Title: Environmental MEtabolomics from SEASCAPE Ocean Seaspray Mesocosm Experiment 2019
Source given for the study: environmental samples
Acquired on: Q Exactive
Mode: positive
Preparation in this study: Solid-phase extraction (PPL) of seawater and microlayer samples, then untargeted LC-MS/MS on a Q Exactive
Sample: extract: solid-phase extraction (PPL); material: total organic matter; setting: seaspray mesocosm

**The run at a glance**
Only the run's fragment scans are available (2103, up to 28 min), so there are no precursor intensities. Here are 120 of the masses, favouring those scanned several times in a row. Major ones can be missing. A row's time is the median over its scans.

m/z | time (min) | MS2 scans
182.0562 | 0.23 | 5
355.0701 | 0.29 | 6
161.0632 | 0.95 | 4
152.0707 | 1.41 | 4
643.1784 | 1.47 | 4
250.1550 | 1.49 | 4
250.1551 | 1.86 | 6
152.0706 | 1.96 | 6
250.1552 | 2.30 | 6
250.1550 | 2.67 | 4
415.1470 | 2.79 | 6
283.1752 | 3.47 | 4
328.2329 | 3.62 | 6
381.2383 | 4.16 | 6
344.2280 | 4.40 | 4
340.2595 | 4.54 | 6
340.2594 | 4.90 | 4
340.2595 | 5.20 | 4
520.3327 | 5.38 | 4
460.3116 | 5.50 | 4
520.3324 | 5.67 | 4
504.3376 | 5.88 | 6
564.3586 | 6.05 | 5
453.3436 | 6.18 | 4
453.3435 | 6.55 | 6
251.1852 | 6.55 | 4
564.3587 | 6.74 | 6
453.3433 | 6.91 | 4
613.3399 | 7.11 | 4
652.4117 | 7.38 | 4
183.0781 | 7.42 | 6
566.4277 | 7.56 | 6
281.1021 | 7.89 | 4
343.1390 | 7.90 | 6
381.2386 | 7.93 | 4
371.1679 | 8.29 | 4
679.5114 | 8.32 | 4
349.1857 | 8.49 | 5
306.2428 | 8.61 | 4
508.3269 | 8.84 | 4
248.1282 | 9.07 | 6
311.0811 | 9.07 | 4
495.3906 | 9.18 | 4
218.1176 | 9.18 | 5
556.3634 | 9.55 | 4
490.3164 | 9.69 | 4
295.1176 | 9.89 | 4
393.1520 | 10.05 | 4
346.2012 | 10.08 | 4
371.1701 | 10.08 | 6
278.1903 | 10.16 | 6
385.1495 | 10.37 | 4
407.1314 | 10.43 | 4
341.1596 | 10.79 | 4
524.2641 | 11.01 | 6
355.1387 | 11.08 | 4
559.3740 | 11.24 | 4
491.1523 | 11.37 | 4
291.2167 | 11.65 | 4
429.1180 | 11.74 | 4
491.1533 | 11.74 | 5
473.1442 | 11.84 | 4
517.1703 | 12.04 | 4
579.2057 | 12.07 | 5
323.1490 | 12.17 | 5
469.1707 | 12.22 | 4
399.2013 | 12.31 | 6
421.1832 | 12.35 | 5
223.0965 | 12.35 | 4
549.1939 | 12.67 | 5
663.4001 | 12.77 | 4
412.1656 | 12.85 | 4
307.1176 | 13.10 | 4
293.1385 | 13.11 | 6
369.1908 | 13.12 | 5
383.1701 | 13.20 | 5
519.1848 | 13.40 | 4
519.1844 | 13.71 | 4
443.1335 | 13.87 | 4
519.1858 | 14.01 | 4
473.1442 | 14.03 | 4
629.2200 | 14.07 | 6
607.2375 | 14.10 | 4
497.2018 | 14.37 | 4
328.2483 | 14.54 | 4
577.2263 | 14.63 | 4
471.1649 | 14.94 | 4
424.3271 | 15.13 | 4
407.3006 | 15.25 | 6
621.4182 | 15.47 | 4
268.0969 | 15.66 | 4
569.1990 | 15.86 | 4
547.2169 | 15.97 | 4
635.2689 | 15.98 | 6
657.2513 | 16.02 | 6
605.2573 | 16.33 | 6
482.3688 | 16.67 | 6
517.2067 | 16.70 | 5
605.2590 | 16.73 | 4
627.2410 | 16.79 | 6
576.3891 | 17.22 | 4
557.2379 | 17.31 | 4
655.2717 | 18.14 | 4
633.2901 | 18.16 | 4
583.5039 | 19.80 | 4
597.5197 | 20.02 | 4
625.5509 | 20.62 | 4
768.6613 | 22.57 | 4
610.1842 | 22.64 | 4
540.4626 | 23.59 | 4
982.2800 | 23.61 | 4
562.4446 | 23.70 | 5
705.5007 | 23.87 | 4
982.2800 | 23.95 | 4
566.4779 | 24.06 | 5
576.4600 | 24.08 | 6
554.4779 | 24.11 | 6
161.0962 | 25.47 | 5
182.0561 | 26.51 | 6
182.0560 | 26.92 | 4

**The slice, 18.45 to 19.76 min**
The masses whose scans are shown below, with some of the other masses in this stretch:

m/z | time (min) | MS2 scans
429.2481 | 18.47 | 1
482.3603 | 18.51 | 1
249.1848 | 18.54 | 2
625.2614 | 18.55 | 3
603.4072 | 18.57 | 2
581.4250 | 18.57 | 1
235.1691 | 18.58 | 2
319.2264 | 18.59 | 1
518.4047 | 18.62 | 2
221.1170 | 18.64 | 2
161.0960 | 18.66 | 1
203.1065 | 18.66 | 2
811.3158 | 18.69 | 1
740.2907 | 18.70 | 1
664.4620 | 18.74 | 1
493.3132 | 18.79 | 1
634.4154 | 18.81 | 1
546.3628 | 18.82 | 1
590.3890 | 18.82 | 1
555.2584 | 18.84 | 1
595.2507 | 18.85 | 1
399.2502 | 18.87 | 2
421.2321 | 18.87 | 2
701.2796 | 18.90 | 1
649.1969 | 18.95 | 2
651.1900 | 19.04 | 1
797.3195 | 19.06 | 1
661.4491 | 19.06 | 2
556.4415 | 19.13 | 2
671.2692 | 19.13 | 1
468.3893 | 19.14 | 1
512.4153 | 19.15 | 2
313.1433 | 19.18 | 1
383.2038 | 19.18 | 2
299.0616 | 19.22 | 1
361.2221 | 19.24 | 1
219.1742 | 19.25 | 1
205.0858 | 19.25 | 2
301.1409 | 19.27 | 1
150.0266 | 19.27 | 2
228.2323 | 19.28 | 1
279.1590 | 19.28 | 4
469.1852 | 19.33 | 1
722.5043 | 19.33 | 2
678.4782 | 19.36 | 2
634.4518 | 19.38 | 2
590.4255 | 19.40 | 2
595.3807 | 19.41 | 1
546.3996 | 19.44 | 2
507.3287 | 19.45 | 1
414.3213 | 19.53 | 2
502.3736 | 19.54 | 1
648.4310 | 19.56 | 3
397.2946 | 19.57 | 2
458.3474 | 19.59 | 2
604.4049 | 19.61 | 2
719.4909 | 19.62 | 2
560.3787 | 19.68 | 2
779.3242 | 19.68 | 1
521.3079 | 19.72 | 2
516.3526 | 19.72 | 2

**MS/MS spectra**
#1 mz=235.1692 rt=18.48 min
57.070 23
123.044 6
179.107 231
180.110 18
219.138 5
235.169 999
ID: Best structure, with high confidence: 3,5-Ditert-butyl-4-hydroxybenzaldehyde, CC(C)(C)c1cc(C=O)cc(C(C)(C)C)c1O (C15H22O2, [M+H]+). (p = 0.91).
Annotated peaks: 57.070 C4H9+ (piece *C(C)(C)C); 179.107 C11H15O2+ (piece *c1cc(C=O)cc(C(C)(C)C)c1O); 235.169 precursor
Ranked candidates for C15H22O2 [M+H]+: 3,5-Ditert-butyl-4-hydroxybenzaldehyde, CC(C)(C)c1cc(C=O)cc(C(C)(C)C)c1O 0.91; 3,5-Di-tert-butylsalicylaldehyde, CC(C)(C)c1cc(C=O)c(O)c(C(C)(C)C)c1 0.05; other 0.04

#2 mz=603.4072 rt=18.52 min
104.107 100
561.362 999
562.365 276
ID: Composition C30H60NaO10+; not identified further. This ion alone may not settle the call. (p = 0.94).
Annotated peaks: 561.362 C27H54NaO10+ (C3H6 lost)

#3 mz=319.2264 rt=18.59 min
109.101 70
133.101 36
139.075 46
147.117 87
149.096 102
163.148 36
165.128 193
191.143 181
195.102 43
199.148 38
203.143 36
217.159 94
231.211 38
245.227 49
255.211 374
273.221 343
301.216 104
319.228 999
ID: Level 3: related to the [M+H-H2O]+ ion of 7-hydroxy-1,4a-dimethyl-9-oxo-7-propan-2-yl-2,3,4,4b,5,6,10,10a-octahydrophenanthrene-1-carboxylic acid, CC(C)C1(O)C=C2C(=O)CC3C(C)(C(=O)O)CCCC3(C)C2CC1, with +H2 (+2.0157 Da). Ion formula C20H31O3+. Suggests two more hydrogens (a reduced form). The link is tentative.
Annotated peaks: 109.101 C8H13+; 133.101 C10H13+; 139.075 C8H11O2+; 147.117 C11H15+; 149.096 C10H13O+; 163.148 C12H19+; 165.128 C11H17O+; 191.143 C13H19O+; 199.148 C15H19+; 203.143 C14H19O+; 217.159 C15H21O+; 231.211 C17H27+ (C3H4O3 lost); 245.227 C18H29+ (C2H2O3 lost); 255.211 C19H27+ (CH2O2 + H2O lost); 273.221 C19H29O+ (CH2O2 lost); 301.216 C20H29O2+ (H2O lost); 319.228 precursor

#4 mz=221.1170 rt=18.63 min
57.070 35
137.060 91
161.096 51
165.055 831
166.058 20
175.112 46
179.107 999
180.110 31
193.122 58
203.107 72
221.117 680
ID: Composition C13H17O3+; not identified further. (p = 1.00).
Annotated peaks: 137.060 C8H9O2+ (C5H8O lost); 161.096 C11H13O+ (C2H4O2 lost); 165.055 C9H9O3+ (C4H8 lost); 175.112 C12H15O+ (CH2O2 lost); 179.107 C11H15O2+ (C2H2O lost); 193.122 C12H17O2+ (CO lost); 203.107 C13H15O2+ (H2O lost); 221.117 precursor

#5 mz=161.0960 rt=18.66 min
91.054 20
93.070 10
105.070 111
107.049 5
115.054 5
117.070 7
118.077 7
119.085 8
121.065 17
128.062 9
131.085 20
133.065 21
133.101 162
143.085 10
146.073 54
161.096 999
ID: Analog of 4-Phenyl-3-buten-2-one (CC(=O)C=Cc1ccccc1); mass difference +14.0157, +CH2. So [M+H]+ of C11H12O. Probably one more CH2 (methylated form or homolog); the site is not known. Treat the relationship as a lead only.
Annotated peaks: 91.054 C7H7+ (C4H6O lost); 93.070 C7H9+ (C4H4O lost); 105.070 C8H9+ (C3H4O lost); 107.049 C7H7O+ (C4H6 lost); 115.054 C9H7+ (C2H6O lost); 117.070 C9H9+ (C2H4O lost); 119.085 C9H11+ (C2H2O lost); 121.065 C8H9O+ (C3H4 lost); 131.085 C10H11+ (CH2O lost); 133.101 C10H13+ (CO lost); 143.085 C11H11+ (H2O lost); 146.073 C10H10O+•; 161.096 precursor

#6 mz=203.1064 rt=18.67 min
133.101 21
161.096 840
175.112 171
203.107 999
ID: Composition C13H15O2+; not identified further. (p = 1.00).
Annotated peaks: 161.096 C11H13O+ (C2H2O lost); 175.112 C12H15O+ (CO lost); 203.107 precursor

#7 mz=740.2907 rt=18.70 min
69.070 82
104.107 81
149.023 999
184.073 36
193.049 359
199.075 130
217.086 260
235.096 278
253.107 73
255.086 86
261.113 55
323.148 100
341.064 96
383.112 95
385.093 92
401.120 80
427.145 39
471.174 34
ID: Ranked ion formulas (unconfirmed): C38H46NO14+, score 0.52. Assuming C38H46NO14+: peaks explained: 383.112 C21H19O7+, 341.064 C18H13O7+, 323.148 C17H23O6+, 261.113 C15H17O4+, 255.086 C12H15O6+, 253.107 C13H17O5+, 235.096 C13H15O4+, 217.086 C13H13O3+, 199.075 C13H11O2+, 193.049 C10H9O4+, 149.023 C8H5O3+, 104.107 C5H14NO+, 69.070 C5H9+.

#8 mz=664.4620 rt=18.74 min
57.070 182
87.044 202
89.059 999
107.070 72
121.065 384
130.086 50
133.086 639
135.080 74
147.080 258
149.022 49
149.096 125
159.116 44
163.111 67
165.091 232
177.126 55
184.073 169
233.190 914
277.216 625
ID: Likely formula C34H62O11 ([M+NH4]+, ion C34H66NO11+). (p = 0.96).
Annotated peaks: 57.070 C4H9+; 87.044 C4H7O2+; 89.059 C4H9O2+; 107.070 C4H11O3+; 121.065 C8H9O+; 133.086 C6H13O3+; 135.080 C9H11O+; 147.080 C10H11O+; 149.022 C8H5O3+; 149.096 C10H13O+; 159.116 C12H15+; 163.111 C11H15O+; 165.091 C10H13O2+; 177.126 C12H17O+; 233.190 C16H25O+; 277.216 C18H29O2+
Ranked candidates for C34H62O11 [M+NH4]+: Oxtoxynol-10, CC(C)(C)CC(C)(C)c1ccc(OCCOCCOCCOCCOCCOCCOCCOCCOCCOCCO)cc1 0.48; CCCCCCCCc1ccc(OCCOCCOCCOCCOCCOCCOCCOCCOCCOCCO)cc1 0.10; other 0.42

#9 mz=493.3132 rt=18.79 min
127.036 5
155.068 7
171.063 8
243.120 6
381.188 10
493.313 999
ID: Likely formula C26H46O7 ([M+Na]+, ion C26H46NaO7+). (p = 0.99).
Annotated peaks: 127.036 C4H8NaO3+; 155.068 C6H12NaO3+; 171.063 C6H12NaO4+; 243.120 C10H20NaO5+; 381.188 C18H30NaO7+; 493.313 precursor
Ranked candidates for C26H46O7 [M+Na]+: CC(C)(C)CC(C)(C)c1ccc(OCCOCCOCCOCCOCCOCCO)cc1 0.47; other 0.53

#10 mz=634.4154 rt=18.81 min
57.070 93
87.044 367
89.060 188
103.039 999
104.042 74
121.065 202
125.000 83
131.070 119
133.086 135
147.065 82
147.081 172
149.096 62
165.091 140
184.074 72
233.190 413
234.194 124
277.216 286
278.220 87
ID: Likely formula C32H56O11 ([M+NH4]+, ion C32H60NO11+). (p = 0.96).
Annotated peaks: 57.070 C4H9+; 87.044 C4H7O2+; 89.060 C4H9O2+; 103.039 C4H7O3+; 121.065 C8H9O+; 131.070 C6H11O3+; 133.086 C6H13O3+; 147.065 C6H11O4+; 147.081 C10H11O+; 149.096 C10H13O+; 165.091 C10H13O2+; 233.190 C16H25O+; 277.216 C18H29O2+
Ranked candidates for C32H56O11 [M+NH4]+: CC(C)(C)CC(C)(C)c1ccc(OCCOCCOCCOCCOCCOCCOCCOCCOCC(=O)O)cc1 (in silico) 0.09; CCCCCCCCc1ccccc1OCCOCCOCCOCCOCCOCCOCCOCCOCC(=O)O 0.06; CCCCCCCCc1ccc(OCCOCCOCCOCCOCCOCCOCCOCCOCC(=O)O)cc1 0.03; other 0.82

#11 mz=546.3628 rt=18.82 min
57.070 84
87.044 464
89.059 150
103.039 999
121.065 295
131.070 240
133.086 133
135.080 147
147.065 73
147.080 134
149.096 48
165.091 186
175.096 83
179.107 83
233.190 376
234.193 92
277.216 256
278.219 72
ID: Likely formula C28H48O9 ([M+NH4]+, ion C28H52NO9+). (p = 0.97).
Annotated peaks: 57.070 C4H9+; 87.044 C4H7O2+; 89.059 C4H9O2+; 103.039 C4H7O3+; 121.065 C8H9O+; 131.070 C6H11O3+; 133.086 C6H13O3+; 135.080 C9H11O+; 147.065 C6H11O4+; 147.080 C10H11O+; 149.096 C10H13O+; 165.091 C10H13O2+; 175.096 C8H15O4+; 179.107 C11H15O2+; 233.190 C16H25O+; 277.216 C18H29O2+
Ranked candidates for C28H48O9 [M+NH4]+: CC(C)(C)CC(C)(C)c1ccc(OCCOCCOCCOCCOCCOCCOCC(=O)O)cc1 (in silico) 0.22; CCCCCCCCc1ccc(OCCOCCOCCOCCOCCOCCOCC(=O)O)cc1 0.06; other 0.72

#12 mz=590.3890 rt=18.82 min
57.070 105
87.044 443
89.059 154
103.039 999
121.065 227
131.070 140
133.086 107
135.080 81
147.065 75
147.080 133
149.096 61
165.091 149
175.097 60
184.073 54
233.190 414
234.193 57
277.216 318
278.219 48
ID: Likely formula C30H52O10 ([M+NH4]+, ion C30H56NO10+). (p = 0.97).
Annotated peaks: 57.070 C4H9+; 87.044 C4H7O2+; 89.059 C4H9O2+; 103.039 C4H7O3+; 121.065 C8H9O+; 131.070 C6H11O3+; 133.086 C6H13O3+; 135.080 C9H11O+; 147.065 C6H11O4+; 147.080 C10H11O+; 149.096 C10H13O+; 165.091 C10H13O2+; 175.097 C8H15O4+; 233.190 C16H25O+; 277.216 C18H29O2+
Ranked candidates for C30H52O10 [M+NH4]+: CC(C)(C)CC(C)(C)c1ccc(OCCOCCOCCOCCOCCOCCOCCOCC(=O)O)cc1 (in silico) 0.18; CCCCCCCCc1ccc(OCCOCCOCCOCCOCCOCCOCCOCC(=O)O)cc1 0.07; other 0.75

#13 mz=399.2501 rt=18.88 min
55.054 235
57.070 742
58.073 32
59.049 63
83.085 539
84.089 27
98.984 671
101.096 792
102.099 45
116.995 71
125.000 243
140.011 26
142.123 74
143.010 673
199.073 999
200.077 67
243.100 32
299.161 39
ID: Tri(butoxyethyl)phosphate, C18H39O7P, [M+H]+, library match (level 2). SMILES CCCCOCCOP(=O)(OCCOCCCC)OCCOCCCC.
Annotated peaks: 55.054 C4H7+; 57.070 C4H9+; 59.049 C3H7O+; 83.085 C6H11+; 98.984 H4O4P+; 101.096 C6H13O+; 125.000 C2H6O4P+; 143.010 C2H8O5P+; 199.073 C6H16O5P+; 299.161 C12H28O6P+

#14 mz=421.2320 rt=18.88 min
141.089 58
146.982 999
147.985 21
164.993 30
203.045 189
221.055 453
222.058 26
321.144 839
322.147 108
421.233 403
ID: Appears at about the same time as scan 13, and the two masses fit one molecule, C18H39O7P, as [M+H]+ there and [M+Na]+ here. The ion is then C18H39NaO7P+.
Annotated peaks: 141.089 C6H14NaO2+; 146.982 C2H5NaO4P+; 203.045 C6H13NaO4P+; 221.055 C6H15NaO5P+; 321.144 C12H27NaO6P+; 421.233 precursor
Ranked candidates for C18H39O7P [M+Na]+: Tri(butoxyethyl)phosphate, CCCCOCCOP(=O)(OCCOCCCC)OCCOCCCC 0.17; other 0.83

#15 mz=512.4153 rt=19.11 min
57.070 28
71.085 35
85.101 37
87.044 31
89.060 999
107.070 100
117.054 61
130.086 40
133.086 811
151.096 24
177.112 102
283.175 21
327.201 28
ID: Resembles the [M+NH4]+ spectrum of Polidocanol (CCCCCCCCCCCCOCCOCCOCCOCCOCCOCCOCCOCCOCCO, m/z 600.4681); the precursor differs by -C4H8O2. That gives C26H54O8 ([M+NH4]+). The formula is firmer than the structure.
Annotated peaks: 57.070 C4H9+; 71.085 C5H11+; 85.101 C6H13+; 87.044 C4H7O2+; 89.060 C4H9O2+; 107.070 C4H11O3+; 133.086 C6H13O3+; 151.096 C6H15O4+; 177.112 C8H17O4+; 283.175 C12H27O7+; 327.201 C14H31O8+

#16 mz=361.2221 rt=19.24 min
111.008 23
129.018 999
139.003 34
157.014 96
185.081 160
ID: [M+H]+ of Tributyl citrate (C18H32O7); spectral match. CCCCOC(=O)CC(O)(CC(=O)OCCCC)C(=O)OCCCC.
Annotated peaks: 111.008 C5H3O3+; 129.018 C5H5O4+; 157.014 C6H5O5+; 185.081 C9H13O4+

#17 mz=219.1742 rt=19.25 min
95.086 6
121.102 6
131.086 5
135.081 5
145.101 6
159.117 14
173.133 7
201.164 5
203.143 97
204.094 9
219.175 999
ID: Composition C15H23O+; not identified further. (p = 1.00).
Annotated peaks: 95.086 C7H11+; 121.102 C9H13+ (C6H10O lost); 131.086 C10H11+ (C5H12O lost); 135.081 C9H11O+ (C6H12 lost); 145.101 C11H13+ (C4H10O lost); 159.117 C12H15+ (C3H8O lost); 173.133 C13H17+ (C2H6O lost); 201.164 C15H21+ (H2O lost); 203.143 C14H19O+ (CH4 lost); 219.175 precursor

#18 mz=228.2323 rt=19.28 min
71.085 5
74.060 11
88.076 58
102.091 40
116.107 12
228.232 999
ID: [M+H]+ of C14H29NO: Tetradecanamide, CCCCCCCCCCCCCC(N)=O, or an isomer much like it. (p = 0.91).
Annotated peaks: 71.085 C5H11+; 74.060 C3H8NO+; 88.076 C4H10NO+; 102.091 C5H12NO+; 116.107 C6H14NO+; 228.232 precursor

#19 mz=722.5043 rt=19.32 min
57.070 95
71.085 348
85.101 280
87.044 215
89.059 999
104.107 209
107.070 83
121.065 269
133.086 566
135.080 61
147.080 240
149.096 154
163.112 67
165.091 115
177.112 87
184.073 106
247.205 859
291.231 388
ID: Composition C37H72NO12+; not identified further. (p = 0.98).
Annotated peaks: 57.070 C4H9+; 71.085 C5H11+; 85.101 C6H13+; 87.044 C4H7O2+; 89.059 C4H9O2+; 107.070 C4H11O3+; 121.065 C8H9O+; 133.086 C6H13O3+; 135.080 C9H11O+; 147.080 C10H11O+; 149.096 C10H13O+; 163.112 C11H15O+; 165.091 C10H13O2+; 177.112 C8H17O4+; 247.205 C17H27O+; 291.231 C19H31O2+

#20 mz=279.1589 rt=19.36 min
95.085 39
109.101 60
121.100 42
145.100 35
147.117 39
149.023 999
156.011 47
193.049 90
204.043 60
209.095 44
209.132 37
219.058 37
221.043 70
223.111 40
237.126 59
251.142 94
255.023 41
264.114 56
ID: Likely formula C16H22O4 ([M+H]+, ion C16H23O4+). (p = 0.97).
Annotated peaks: 109.101 C8H13+; 121.100 C9H13+; 149.023 C8H5O3+; 193.049 C10H9O4+ (C6H14 lost); 209.095 C15H13O+
Ranked candidates for C16H22O4 [M+H]+: Dibutyl phthalate, CCCCOC(=O)c1ccccc1C(=O)OCCCC 0.10; Octyl hydrogen phthalate, CCCCCCCCOC(=O)c1ccccc1C(=O)O 0.04; Diisobutyl phthalate, CC(C)COC(=O)c1ccccc1C(=O)OCC(C)C 0.03; other 0.83

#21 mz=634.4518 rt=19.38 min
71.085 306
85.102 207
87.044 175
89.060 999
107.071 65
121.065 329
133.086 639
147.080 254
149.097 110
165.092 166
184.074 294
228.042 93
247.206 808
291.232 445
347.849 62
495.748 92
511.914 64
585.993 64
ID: Composition C33H64NO10+; not identified further. (p = 1.00).
Annotated peaks: 71.085 C5H11+; 85.102 C6H13+; 87.044 C4H7O2+; 89.060 C4H9O2+; 107.071 C4H11O3+; 121.065 C8H9O+; 133.086 C6H13O3+; 147.080 C10H11O+; 165.092 C10H13O2+; 247.206 C17H27O+; 291.232 C19H31O2+

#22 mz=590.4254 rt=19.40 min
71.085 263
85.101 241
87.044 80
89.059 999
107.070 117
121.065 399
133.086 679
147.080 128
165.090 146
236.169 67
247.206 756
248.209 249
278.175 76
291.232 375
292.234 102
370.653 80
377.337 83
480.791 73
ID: [M+NH4]+ of C31H56O9; a weak lead is CCCCCCCCCc1ccc(OCCOCCOCCOCCOCCOCCOCCOCCO)cc1 or something close to it. (p = 0.52). Class: Phenol ethers.
Annotated peaks: 71.085 C5H11+; 85.101 C6H13+; 87.044 C4H7O2+; 107.070 C4H11O3+; 121.065 C8H9O+; 147.080 C10H11O+; 165.090 C10H13O2+; 247.206 C17H27O+; 278.175 C16H24NO3+; 291.232 C19H31O2+
Ranked candidates for C31H56O9 [M+NH4]+: CCCCCCCCCc1ccc(OCCOCCOCCOCCOCCOCCOCCOCCO)cc1 0.42; CCCCCCC(C)(C)c1ccc(OCCOCCOCCOCCOCCOCCOCCOCCO)cc1 0.07; CCC(C)CCC(CC)c1ccc(OCCOCCOCCOCCOCCOCCOCCOCCO)cc1 0.03; other 0.48

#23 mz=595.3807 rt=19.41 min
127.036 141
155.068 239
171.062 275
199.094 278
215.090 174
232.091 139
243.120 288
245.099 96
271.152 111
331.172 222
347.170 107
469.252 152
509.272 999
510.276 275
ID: Appears at about the same time as scan 22, and the two masses fit one molecule, C31H56O9, as [M+NH4]+ there and [M+Na]+ here. So this ion is probably C31H56NaO9+.
Annotated peaks: 127.036 C4H8NaO3+; 155.068 C6H12NaO3+; 171.062 C6H12NaO4+; 199.094 C8H16NaO4+; 215.090 C8H16NaO5+; 243.120 C10H20NaO5+; 245.099 C9H18NaO6+; 271.152 C12H24NaO5+; 331.172 C14H28NaO7+; 347.170 C16H27O8+; 509.272 C25H42NaO9+ (C6H14 lost)
Ranked candidates for C31H56O9 [M+Na]+: CCCCCCC(C)(C)c1ccc(OCCOCCOCCOCCOCCOCCOCCOCCO)cc1 0.34; CCC(C)(C)CC(C)(C)c1ccc(OCCOCCOCCOCCOCCOCCOCCOCCO)cc1 (in silico) 0.03; other 0.63

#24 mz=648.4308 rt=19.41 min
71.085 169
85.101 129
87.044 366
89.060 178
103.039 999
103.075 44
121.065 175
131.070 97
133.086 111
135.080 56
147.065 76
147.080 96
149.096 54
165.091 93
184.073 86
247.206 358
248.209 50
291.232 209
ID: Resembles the [M+NH4]+ spectrum of Nonoxynol-9 (CCCCCCCCCc1ccc(OCCOCCOCCOCCOCCOCCOCCOCCOCCO)cc1, m/z 634.4525); the precursor differs by +O -H2. Formula C33H58O11, [M+NH4]+. The scaffold is a hypothesis.
Annotated peaks: 71.085 C5H11+; 85.101 C6H13+; 87.044 C4H7O2+; 89.060 C4H9O2+; 103.039 C4H7O3+; 121.065 C8H9O+; 131.070 C6H11O3+; 133.086 C6H13O3+; 135.080 C9H11O+; 147.065 C6H11O4+; 147.080 C10H11O+; 149.096 C10H13O+; 165.091 C10H13O2+; 247.206 C17H27O+; 291.232 C19H31O2+

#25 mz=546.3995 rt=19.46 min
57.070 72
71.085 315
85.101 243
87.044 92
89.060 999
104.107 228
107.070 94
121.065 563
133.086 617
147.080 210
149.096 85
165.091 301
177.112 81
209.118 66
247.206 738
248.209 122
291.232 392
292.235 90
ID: Composition C29H56NO8+; not identified further. (p = 1.00).
Annotated peaks: 57.070 C4H9+; 71.085 C5H11+; 85.101 C6H13+; 87.044 C4H7O2+; 107.070 C4H11O3+; 121.065 C8H9O+; 147.080 C10H11O+; 149.096 C10H13O+; 165.091 C10H13O2+; 209.118 C12H17O3+; 247.206 C17H27O+; 291.232 C19H31O2+

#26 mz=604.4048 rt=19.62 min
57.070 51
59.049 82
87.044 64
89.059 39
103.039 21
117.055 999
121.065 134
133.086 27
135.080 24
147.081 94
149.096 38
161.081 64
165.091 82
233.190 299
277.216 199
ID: Likely formula C31H54O10 ([M+NH4]+, ion C31H58NO10+). (p = 1.00).
Annotated peaks: 57.070 C4H9+; 59.049 C3H7O+; 87.044 C4H7O2+; 117.055 C5H9O3+; 121.065 C8H9O+; 147.081 C10H11O+; 161.081 C7H13O4+; 165.091 C10H13O2+; 233.190 C16H25O+; 277.216 C18H29O2+
Ranked candidates for C31H54O10 [M+NH4]+: COC(=O)COCCOCCOCCOCCOCCOCCOCCOc1ccc(C(C)(C)CC(C)(C)C)cc1 (in silico) 0.17; CCCCCCCCc1ccc(OCCOCCOCCOCCOCCOCCOCCOCC(=O)OC)cc1 0.10; other 0.73

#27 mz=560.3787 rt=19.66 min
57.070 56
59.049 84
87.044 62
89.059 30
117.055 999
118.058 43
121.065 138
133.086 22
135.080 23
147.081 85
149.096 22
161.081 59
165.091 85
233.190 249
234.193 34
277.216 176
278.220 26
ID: Likely formula C29H50O9 ([M+NH4]+, ion C29H54NO9+). (p = 0.98).
Annotated peaks: 57.070 C4H9+; 59.049 C3H7O+; 87.044 C4H7O2+; 117.055 C5H9O3+; 121.065 C8H9O+; 147.081 C10H11O+; 161.081 C7H13O4+; 165.091 C10H13O2+; 233.190 C16H25O+; 277.216 C18H29O2+
Ranked candidates for C29H50O9 [M+NH4]+: COC(=O)COCCOCCOCCOCCOCCOCCOc1ccc(C(C)(C)CC(C)(C)C)cc1 (in silico) 0.22; CCCCCCCCc1ccc(OCCOCCOCCOCCOCCOCCOCC(=O)OC)cc1 0.04; other 0.74

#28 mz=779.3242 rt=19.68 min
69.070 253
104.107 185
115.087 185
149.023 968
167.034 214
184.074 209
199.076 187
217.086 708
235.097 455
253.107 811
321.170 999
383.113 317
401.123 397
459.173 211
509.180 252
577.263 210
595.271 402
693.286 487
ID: By mass alone: 69.070 C5H9+.

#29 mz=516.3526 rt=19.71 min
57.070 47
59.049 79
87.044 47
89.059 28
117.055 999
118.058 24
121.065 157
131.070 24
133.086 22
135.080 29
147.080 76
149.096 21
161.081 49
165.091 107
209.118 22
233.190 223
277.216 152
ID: Likely formula C27H46O8 ([M+NH4]+, ion C27H50NO8+). (p = 0.98).
Annotated peaks: 57.070 C4H9+; 59.049 C3H7O+; 87.044 C4H7O2+; 117.055 C5H9O3+; 121.065 C8H9O+; 147.080 C10H11O+; 161.081 C7H13O4+; 165.091 C10H13O2+; 233.190 C16H25O+; 277.216 C18H29O2+
Ranked candidates for C27H46O8 [M+NH4]+: COC(=O)COCCOCCOCCOCCOCCOc1ccc(C(C)(C)CC(C)(C)C)cc1 (in silico) 0.23; other 0.77

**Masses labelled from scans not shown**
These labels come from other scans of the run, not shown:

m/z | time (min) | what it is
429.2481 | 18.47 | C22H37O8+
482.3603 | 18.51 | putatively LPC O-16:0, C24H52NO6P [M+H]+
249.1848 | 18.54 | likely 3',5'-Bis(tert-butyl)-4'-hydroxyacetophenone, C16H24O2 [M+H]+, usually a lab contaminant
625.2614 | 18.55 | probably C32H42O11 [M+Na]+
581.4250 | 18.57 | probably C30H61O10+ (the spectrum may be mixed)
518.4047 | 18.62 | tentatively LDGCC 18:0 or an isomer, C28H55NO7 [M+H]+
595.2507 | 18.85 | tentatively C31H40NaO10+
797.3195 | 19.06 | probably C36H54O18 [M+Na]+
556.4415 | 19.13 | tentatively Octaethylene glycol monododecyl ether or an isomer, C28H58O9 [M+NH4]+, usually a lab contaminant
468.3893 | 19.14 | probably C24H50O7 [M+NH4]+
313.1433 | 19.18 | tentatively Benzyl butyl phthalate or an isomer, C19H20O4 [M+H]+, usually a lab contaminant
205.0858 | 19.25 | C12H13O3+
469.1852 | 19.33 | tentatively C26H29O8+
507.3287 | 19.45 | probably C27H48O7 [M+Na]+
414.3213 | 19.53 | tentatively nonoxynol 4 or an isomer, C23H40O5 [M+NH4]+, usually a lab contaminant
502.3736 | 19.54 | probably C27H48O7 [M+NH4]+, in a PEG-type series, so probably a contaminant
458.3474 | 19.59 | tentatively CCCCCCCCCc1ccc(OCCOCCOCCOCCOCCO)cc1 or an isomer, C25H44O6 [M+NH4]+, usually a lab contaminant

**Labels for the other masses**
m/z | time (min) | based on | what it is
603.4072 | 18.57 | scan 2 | probably C30H60NaO10+
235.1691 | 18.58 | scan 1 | 3,5-Ditert-butyl-4-hydroxybenzaldehyde, C15H22O2 [M+H]+, usually a lab contaminant
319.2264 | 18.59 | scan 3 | C20H31O3+
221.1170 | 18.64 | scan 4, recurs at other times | C13H17O3+ (perhaps background, or a peak's tail)
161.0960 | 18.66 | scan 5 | probably C11H12O [M+H]+
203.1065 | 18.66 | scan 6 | C13H15O2+
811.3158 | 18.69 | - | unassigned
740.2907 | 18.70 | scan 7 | unassigned
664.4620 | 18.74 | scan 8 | probably C34H62O11 [M+NH4]+
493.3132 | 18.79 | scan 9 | probably C26H46O7 [M+Na]+
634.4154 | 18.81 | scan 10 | probably C32H56O11 [M+NH4]+
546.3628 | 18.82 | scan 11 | probably C28H48O9 [M+NH4]+
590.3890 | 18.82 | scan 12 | probably C30H52O10 [M+NH4]+
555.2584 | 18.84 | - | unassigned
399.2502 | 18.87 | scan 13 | putatively Tri(butoxyethyl)phosphate, C18H39O7P [M+H]+, usually a lab contaminant
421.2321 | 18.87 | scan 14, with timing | probably [M+Na]+ of the molecule that gives 399.2502 (putatively Tri(butoxyethyl)phosphate), usually a lab contaminant
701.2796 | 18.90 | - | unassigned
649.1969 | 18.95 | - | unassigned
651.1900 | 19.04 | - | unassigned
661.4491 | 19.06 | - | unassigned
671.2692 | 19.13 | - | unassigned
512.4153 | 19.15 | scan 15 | probably C26H54O8 [M+NH4]+
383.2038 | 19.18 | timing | probably [M+Na]+ of the molecule that gives 361.2221 (putatively Tributyl citrate), usually a lab contaminant
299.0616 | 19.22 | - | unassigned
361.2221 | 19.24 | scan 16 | putatively Tributyl citrate, C18H32O7 [M+H]+, usually a lab contaminant
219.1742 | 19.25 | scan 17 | C15H23O+
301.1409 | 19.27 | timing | probably [M+Na]+ of the molecule that gives 279.1590 (C16H22O4)
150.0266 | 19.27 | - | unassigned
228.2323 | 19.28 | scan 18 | Tetradecanamide or an isomer, C14H29NO [M+H]+, usually a lab contaminant
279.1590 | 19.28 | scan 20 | probably C16H22O4 [M+H]+
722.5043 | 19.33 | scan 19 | C37H72NO12+, in a PEG-type series, so probably a contaminant
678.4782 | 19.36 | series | probably a PEG-type polymer or detergent, in a series 44.026 Da apart in neutral mass
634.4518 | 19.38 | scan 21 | C33H64NO10+, in a PEG-type series, so probably a contaminant
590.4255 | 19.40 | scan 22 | tentatively CCCCCCCCCc1ccc(OCCOCCOCCOCCOCCOCCOCCOCCO)cc1 or an isomer, C31H56O9 [M+NH4]+, usually a lab contaminant
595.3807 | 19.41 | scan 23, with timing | probably [M+Na]+ of the molecule that gives 590.4255 (tentatively CCCCCCCCCc1ccc(OCCOCCOCCOCCOCCOCCOCCOCCO)cc1 or an isomer), usually a lab contaminant
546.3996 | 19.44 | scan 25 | C29H56NO8+, in a PEG-type series, so probably a contaminant
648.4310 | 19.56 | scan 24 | probably C33H58O11 [M+NH4]+, in a PEG-type series, so probably a contaminant
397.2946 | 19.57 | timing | probably [M+H]+ of the molecule that gives 414.3213 (tentatively nonoxynol 4 or an isomer), usually a lab contaminant
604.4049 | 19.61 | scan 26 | probably C31H54O10 [M+NH4]+, in a PEG-type series, so probably a contaminant
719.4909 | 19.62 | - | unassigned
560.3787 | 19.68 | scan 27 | probably C29H50O9 [M+NH4]+, in a PEG-type series, so probably a contaminant
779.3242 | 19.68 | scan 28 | unassigned
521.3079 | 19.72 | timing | probably [M+Na]+ of the molecule that gives 516.3526 (C27H46O8), in a PEG-type series, so probably a contaminant
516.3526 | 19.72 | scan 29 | probably C27H46O8 [M+NH4]+, in a PEG-type series, so probably a contaminant

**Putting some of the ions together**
- At 18.87 min, 2 masses probably come from one molecule, putatively Tri(butoxyethyl)phosphate (C18H39O7P), usually a lab contaminant: 399.2502 [M+H]+ and 421.2321 [M+Na]+.
- At 19.24 min, 2 masses probably come from one molecule, putatively Tributyl citrate (C18H32O7), usually a lab contaminant: 361.2221 [M+H]+ and 383.2038 [M+Na]+.
- At 19.28 min, 2 masses probably come from one molecule, C16H22O4: 279.1590 [M+H]+ and 301.1409 [M+Na]+.
- At 19.40 min, 2 masses probably come from one molecule, tentatively CCCCCCCCCc1ccc(OCCOCCOCCOCCOCCOCCOCCOCCO)cc1 or an isomer (C31H56O9), usually a lab contaminant: 590.4255 [M+NH4]+ and 595.3807 [M+Na]+.
- At 19.53 min, 2 masses probably come from one molecule, tentatively nonoxynol 4 or an isomer (C23H40O5), usually a lab contaminant: 414.3213 [M+NH4]+ and 397.2946 [M+H]+.
- At 19.72 min, 2 masses probably come from one molecule, C27H46O8, in a PEG-type series, so probably a contaminant: 516.3526 [M+NH4]+ and 521.3079 [M+Na]+.